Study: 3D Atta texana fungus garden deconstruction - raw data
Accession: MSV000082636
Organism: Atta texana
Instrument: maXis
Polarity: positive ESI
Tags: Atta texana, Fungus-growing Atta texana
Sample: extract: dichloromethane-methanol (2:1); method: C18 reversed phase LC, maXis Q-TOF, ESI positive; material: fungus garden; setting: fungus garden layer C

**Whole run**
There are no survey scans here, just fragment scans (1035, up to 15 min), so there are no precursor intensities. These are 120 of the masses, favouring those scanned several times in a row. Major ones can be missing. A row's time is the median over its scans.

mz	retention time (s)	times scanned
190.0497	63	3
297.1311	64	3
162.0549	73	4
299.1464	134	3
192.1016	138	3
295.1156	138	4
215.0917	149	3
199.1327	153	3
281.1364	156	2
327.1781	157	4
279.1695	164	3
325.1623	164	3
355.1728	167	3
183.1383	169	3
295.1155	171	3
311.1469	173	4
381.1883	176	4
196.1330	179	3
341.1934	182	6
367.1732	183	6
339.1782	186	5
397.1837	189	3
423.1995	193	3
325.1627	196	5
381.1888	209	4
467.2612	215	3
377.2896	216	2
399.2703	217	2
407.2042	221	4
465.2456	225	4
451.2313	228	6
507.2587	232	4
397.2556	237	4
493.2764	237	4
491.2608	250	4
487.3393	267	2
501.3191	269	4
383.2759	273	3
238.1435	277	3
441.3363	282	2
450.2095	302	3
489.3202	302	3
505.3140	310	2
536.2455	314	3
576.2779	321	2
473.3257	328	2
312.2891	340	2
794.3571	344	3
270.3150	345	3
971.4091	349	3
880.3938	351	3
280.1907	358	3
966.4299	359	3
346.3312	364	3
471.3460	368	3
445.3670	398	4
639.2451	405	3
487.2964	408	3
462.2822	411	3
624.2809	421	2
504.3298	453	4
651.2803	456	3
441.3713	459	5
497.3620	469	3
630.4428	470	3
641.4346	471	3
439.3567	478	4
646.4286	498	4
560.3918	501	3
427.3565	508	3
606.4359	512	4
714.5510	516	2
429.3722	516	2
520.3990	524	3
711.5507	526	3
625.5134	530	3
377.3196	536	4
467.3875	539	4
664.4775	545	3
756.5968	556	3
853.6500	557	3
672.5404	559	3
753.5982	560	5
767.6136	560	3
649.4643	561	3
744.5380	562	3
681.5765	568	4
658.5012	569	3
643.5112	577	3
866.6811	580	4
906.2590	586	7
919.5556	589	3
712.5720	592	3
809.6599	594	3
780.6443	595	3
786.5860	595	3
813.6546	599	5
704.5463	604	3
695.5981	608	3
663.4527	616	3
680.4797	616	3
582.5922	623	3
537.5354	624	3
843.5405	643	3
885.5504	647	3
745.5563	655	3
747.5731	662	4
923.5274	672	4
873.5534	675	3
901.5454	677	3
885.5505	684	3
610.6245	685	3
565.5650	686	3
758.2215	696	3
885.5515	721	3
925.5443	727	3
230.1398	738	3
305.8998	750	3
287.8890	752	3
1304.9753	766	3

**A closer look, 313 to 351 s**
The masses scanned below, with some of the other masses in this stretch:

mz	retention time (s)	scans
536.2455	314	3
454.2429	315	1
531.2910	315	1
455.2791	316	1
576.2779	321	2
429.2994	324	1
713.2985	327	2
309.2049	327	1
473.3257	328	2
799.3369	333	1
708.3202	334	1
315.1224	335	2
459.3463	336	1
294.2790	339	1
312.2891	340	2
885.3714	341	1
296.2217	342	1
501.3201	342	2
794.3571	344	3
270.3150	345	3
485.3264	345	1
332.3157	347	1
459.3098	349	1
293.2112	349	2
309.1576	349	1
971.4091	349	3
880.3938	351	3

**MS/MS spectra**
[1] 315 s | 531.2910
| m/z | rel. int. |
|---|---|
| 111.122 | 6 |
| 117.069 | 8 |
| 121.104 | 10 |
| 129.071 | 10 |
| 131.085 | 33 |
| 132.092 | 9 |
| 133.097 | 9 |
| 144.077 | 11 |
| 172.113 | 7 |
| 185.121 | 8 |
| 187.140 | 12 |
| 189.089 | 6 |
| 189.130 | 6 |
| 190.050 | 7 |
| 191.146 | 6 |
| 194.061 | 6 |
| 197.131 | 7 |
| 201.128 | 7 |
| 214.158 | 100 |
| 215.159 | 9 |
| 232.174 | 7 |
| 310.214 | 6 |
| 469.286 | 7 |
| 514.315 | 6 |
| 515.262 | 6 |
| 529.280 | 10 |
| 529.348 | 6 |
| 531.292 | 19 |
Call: Low-mass fragments fit 133.097 C5H13N2O2+, 131.085 C10H11+.

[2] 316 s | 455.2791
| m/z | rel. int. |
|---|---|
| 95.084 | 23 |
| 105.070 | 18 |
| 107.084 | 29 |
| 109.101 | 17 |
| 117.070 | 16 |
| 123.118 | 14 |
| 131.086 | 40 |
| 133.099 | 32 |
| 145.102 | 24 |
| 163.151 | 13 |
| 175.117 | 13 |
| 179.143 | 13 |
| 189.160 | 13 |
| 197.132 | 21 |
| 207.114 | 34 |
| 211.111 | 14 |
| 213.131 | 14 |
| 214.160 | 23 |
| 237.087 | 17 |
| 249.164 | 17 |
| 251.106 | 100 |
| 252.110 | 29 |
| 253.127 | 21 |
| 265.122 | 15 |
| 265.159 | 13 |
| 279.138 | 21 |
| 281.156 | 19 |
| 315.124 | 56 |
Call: Ion formula probably C28H39O5+.

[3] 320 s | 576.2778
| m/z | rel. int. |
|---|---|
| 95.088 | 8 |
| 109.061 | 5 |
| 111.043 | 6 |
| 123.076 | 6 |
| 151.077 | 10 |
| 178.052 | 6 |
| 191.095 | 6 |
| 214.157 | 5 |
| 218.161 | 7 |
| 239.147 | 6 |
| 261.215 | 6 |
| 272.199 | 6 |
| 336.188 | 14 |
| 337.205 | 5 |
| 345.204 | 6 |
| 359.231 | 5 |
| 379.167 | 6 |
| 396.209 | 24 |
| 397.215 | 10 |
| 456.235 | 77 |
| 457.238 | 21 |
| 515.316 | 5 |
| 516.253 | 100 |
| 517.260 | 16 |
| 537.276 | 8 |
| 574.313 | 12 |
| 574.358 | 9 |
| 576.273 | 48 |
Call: Ion formula probably C29H39N5NaO6+. This scan alone may not settle the call.

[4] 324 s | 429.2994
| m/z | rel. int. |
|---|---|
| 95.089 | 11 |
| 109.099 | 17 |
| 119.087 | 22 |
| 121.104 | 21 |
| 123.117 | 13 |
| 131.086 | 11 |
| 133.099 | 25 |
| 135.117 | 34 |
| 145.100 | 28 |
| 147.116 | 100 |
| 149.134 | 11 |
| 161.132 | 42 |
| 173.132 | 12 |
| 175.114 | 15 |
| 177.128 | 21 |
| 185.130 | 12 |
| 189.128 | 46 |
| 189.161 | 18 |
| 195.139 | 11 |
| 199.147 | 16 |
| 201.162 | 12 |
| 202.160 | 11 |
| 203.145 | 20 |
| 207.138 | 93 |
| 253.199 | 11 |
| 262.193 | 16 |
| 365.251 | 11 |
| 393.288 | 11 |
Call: The ion is C27H41O4+. Estimated probability 0.98.
Annotated peaks:
  262.193: C17H26O2+•
  207.138: C13H19O2+
  199.147: C15H19+
  195.139: C12H19O2+
  177.128: C12H17O+
  173.132: C13H17+
  161.132: C12H17+
  147.116: C11H15+
  135.117: C10H15+
  131.086: C10H11+
  123.117: C9H15+

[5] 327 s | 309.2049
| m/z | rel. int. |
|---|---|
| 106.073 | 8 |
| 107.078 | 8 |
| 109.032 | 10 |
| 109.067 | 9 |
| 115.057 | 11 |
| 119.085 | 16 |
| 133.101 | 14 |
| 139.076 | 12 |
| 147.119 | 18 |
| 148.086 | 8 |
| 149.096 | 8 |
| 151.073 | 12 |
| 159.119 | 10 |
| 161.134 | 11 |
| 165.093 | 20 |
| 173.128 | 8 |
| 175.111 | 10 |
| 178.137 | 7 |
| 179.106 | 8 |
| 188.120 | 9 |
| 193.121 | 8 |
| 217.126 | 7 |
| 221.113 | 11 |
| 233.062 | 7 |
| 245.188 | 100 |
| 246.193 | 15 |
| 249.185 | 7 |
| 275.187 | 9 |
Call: Ion formula probably C18H29O4+.

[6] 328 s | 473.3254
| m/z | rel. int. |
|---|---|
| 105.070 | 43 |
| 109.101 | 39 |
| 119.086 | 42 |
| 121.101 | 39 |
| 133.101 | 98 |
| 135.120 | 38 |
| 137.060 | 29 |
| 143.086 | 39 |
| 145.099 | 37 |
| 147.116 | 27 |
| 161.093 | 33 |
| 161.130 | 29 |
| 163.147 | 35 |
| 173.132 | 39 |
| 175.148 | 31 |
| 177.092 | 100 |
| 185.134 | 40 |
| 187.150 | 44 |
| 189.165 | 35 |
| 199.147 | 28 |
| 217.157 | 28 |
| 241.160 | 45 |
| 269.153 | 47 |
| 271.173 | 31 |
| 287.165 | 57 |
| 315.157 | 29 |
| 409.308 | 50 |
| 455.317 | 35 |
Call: The ion is C29H45O5+.

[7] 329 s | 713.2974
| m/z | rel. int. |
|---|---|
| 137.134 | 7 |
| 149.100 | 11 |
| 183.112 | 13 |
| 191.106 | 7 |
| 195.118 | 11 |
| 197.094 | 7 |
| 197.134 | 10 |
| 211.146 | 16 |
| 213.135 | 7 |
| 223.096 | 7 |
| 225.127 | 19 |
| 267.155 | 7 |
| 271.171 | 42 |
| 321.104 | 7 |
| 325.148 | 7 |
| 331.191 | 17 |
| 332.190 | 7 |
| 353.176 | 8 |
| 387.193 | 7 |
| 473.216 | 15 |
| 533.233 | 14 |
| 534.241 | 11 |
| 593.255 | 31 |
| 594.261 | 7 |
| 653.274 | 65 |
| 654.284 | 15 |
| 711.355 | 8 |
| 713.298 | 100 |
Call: Ion formula probably C32H50NaO16+.

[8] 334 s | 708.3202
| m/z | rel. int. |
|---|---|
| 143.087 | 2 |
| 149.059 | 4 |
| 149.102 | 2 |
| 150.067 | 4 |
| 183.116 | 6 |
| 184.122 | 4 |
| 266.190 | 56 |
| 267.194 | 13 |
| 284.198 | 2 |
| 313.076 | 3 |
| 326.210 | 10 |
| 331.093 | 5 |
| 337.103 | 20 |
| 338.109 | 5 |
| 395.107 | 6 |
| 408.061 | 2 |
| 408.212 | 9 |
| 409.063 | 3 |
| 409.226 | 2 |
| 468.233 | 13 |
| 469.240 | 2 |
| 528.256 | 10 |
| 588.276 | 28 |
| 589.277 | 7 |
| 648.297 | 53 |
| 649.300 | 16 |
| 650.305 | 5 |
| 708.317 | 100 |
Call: Neutral losses: C2H4O2 to 648.297, C6H12O6 to 528.256.

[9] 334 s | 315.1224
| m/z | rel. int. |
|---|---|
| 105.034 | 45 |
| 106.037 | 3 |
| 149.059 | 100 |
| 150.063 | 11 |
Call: Likely Diethylene glycol dibenzoate, O=C(OCCOCCOC(=O)c1ccccc1)c1ccccc1 (C18H18O5, [M+H]+). Estimated probability 0.84.
Annotated peaks:
  149.059: C9H9O2+ (loss of C9H10O3)
  105.034: C7H5O+ benzoyl
Possible structures for C18H18O5 [M+H]+ (probability):
  Diethylene glycol dibenzoate, O=C(OCCOCCOC(=O)c1ccccc1)c1ccccc1: 0.84
  not listed: 0.16

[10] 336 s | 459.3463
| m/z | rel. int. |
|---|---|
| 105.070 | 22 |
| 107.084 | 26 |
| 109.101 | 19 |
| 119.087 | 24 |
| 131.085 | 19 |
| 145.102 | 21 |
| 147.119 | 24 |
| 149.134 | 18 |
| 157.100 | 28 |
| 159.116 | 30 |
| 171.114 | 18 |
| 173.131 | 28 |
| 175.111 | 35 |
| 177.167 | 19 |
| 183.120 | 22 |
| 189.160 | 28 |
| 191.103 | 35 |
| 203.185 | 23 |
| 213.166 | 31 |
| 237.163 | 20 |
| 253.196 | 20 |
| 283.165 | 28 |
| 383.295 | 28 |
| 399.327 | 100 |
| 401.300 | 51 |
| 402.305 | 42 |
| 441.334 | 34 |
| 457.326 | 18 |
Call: The ion is C29H47O4+.

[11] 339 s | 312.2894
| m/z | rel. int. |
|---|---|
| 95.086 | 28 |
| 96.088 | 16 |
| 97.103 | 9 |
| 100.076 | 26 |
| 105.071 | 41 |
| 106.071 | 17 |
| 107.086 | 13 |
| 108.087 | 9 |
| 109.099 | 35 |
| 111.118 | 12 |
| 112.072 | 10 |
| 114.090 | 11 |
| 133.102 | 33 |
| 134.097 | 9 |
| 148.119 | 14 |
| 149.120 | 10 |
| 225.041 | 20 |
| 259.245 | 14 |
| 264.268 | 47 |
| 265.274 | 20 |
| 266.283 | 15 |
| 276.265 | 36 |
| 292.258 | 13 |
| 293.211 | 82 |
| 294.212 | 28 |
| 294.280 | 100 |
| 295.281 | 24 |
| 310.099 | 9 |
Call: Tentatively the lipid SPB 19:2;O2 (C19H37NO2, [M+H]+).

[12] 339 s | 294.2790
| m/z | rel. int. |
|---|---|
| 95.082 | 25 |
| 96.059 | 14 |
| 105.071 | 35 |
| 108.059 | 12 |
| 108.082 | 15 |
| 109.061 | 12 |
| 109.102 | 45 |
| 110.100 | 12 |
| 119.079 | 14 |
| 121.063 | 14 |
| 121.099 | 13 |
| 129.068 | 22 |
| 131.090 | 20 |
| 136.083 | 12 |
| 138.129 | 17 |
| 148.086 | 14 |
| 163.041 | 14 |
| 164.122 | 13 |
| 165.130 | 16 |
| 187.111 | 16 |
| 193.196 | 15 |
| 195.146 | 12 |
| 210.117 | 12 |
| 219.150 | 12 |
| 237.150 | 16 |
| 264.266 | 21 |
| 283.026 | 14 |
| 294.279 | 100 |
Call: Ion formula probably C19H36NO+.

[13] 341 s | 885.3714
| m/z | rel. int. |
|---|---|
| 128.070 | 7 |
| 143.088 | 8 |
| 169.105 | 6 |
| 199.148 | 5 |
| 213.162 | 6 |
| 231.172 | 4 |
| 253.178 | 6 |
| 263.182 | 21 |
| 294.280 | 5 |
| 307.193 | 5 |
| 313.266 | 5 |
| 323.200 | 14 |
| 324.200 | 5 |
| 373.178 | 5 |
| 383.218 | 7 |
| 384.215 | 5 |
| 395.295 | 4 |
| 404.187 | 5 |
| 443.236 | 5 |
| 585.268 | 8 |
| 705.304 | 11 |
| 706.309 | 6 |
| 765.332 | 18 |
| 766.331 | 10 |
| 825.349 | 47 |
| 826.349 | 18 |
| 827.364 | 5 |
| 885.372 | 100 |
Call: Neutral losses: C2H4O2 to 825.349. Low-mass fragments fit 128.070 C6H10NO2+.

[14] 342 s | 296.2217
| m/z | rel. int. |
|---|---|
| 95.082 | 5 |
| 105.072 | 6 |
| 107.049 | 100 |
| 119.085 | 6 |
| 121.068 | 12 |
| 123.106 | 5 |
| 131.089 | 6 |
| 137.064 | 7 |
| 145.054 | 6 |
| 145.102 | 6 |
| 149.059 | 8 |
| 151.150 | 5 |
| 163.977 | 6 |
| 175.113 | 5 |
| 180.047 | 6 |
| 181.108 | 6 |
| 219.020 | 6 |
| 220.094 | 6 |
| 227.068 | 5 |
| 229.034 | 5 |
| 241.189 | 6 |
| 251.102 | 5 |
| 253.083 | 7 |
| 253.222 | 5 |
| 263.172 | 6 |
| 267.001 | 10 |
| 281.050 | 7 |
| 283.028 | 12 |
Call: The ion is C17H30NO3+. Estimated probability 0.96.
Annotated peaks:
  149.059: C9H9O2+
  119.085: C9H11+ (loss of C8H19NO3)
  107.049: C7H7O+ (loss of C10H23NO2)

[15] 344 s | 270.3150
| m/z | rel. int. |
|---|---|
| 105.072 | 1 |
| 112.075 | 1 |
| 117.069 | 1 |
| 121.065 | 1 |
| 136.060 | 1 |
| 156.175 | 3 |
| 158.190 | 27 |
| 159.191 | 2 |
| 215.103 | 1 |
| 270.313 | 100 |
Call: Tentative formulas, best first: C18H40N+ 0.80. If C18H40N+: peaks explained: 158.190 C10H24N+, 156.175 C10H22N+.

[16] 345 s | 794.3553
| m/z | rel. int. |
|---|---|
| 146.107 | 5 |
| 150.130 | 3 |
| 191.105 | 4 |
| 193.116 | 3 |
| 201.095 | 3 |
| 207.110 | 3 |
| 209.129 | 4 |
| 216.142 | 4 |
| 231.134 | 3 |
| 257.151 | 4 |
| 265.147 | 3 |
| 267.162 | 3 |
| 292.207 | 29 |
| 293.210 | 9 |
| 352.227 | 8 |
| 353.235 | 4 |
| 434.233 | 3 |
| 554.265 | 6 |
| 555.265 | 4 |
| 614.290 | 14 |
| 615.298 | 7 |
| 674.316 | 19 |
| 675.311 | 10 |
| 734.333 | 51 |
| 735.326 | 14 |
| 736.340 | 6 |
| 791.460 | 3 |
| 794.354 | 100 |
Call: Neutral losses: C2H4O2 to 734.333, C6H12O6 to 614.290.

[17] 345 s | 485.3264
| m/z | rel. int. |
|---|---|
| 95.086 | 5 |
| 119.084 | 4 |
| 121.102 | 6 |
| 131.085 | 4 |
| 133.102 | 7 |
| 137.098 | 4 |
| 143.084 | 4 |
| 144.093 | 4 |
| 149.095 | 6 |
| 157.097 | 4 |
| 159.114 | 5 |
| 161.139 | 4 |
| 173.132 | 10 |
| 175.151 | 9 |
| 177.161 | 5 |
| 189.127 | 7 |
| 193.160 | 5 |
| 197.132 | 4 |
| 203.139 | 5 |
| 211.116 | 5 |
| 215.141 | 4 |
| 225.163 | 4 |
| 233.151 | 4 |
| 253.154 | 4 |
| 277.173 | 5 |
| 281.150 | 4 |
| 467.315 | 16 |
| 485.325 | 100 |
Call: The ion is C30H45O5+.

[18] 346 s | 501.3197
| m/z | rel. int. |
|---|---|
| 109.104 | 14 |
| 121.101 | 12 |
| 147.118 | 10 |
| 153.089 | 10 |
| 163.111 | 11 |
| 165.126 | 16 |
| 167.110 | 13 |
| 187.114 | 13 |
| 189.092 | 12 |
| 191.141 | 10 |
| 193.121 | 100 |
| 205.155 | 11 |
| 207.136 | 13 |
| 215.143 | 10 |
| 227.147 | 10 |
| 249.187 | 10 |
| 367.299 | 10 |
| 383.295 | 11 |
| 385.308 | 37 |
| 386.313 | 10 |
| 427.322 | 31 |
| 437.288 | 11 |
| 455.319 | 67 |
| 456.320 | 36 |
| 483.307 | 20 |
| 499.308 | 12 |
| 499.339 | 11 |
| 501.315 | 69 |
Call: Low-mass fragments fit 121.101 C9H13+.

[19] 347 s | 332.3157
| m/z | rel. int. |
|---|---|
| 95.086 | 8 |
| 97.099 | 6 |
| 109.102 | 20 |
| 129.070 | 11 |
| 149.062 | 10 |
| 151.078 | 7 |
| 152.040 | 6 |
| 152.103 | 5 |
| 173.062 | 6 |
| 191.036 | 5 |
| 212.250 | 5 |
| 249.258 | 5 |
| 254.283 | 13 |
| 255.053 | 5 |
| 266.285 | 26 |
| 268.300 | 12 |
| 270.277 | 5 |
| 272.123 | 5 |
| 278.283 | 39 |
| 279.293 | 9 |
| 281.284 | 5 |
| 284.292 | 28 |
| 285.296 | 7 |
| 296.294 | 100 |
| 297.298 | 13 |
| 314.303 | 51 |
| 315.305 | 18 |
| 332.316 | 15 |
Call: Likely formula C19H41NO3 ([M+H]+, ion C19H42NO3+). Estimated probability 0.94.
Annotated peaks:
  332.316: C19H42NO3+ (precursor)
  296.294: C19H38NO+ (loss of 2 H2O)
  278.283: C19H36N+ (loss of 3 H2O)
  268.300: C18H38N+ (loss of CH2O2 + H2O)
  266.285: C18H36N+
  254.283: C17H36N+ (loss of C2H6O3)
  249.258: C18H33+
  109.102: C8H13+
  95.086: C7H11+

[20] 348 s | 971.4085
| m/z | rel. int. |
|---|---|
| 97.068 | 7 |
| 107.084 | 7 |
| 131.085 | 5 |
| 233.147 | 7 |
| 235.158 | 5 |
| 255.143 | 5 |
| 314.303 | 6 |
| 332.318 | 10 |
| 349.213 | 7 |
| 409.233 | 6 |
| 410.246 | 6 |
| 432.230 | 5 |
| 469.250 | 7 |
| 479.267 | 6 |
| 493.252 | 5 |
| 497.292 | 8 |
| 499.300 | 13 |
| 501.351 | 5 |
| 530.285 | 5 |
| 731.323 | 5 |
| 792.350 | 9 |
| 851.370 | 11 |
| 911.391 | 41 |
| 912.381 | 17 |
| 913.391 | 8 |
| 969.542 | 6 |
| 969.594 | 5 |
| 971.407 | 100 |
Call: Neutral losses: C2H4O2 to 911.391. Low-mass fragments fit 131.085 C10H11+.

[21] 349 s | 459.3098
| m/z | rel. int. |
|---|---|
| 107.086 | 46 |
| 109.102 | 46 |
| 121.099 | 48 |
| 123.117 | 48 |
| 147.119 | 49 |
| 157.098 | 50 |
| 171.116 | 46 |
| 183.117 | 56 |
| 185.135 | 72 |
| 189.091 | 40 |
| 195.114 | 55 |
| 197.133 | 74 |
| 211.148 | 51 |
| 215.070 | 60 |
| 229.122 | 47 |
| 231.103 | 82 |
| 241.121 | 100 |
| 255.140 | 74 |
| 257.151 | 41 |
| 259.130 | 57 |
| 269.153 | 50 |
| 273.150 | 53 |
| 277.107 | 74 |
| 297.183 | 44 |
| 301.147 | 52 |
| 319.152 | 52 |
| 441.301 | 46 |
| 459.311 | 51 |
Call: Ion formula probably C28H43O5+.

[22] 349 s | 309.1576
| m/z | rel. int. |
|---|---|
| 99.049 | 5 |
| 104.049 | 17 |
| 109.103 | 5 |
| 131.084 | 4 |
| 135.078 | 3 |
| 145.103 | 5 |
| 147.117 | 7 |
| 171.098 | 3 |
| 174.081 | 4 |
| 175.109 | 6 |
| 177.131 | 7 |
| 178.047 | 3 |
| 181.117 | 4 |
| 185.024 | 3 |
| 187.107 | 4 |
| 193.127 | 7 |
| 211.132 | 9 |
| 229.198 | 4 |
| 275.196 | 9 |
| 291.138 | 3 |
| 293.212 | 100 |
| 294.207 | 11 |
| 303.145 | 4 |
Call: Ion formula probably C17H22N2NaO2+. Another ion of the same compound would help confirm this. Some main peaks are unassigned, so the spectrum may be mixed.

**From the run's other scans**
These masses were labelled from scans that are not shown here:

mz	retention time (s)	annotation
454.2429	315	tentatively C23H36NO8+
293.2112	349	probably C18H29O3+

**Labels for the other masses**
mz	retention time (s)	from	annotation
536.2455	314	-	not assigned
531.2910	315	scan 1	not assigned
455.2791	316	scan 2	tentatively C28H39O5+
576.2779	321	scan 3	tentatively C29H39N5NaO6+
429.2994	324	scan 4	C27H41O4+
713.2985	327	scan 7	tentatively C32H50NaO16+
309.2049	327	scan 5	tentatively C18H29O4+
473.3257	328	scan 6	probably C29H45O5+
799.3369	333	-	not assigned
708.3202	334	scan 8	not assigned
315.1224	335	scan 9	likely Diethylene glycol dibenzoate, C18H18O5 [M+H]+, usually a lab contaminant
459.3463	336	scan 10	probably C29H47O4+
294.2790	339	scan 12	tentatively C19H36NO+
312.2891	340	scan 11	tentatively SPB 19:2;O2, C19H37NO2 [M+H]+
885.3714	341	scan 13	not assigned
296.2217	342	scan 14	C17H30NO3+
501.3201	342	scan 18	not assigned
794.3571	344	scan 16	not assigned
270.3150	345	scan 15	not assigned
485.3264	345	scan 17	probably C30H45O5+
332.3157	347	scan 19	probably C19H41NO3 [M+H]+
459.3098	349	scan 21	tentatively C28H43O5+
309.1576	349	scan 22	tentatively C17H22N2NaO2+ (the spectrum may be mixed)
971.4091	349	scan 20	not assigned
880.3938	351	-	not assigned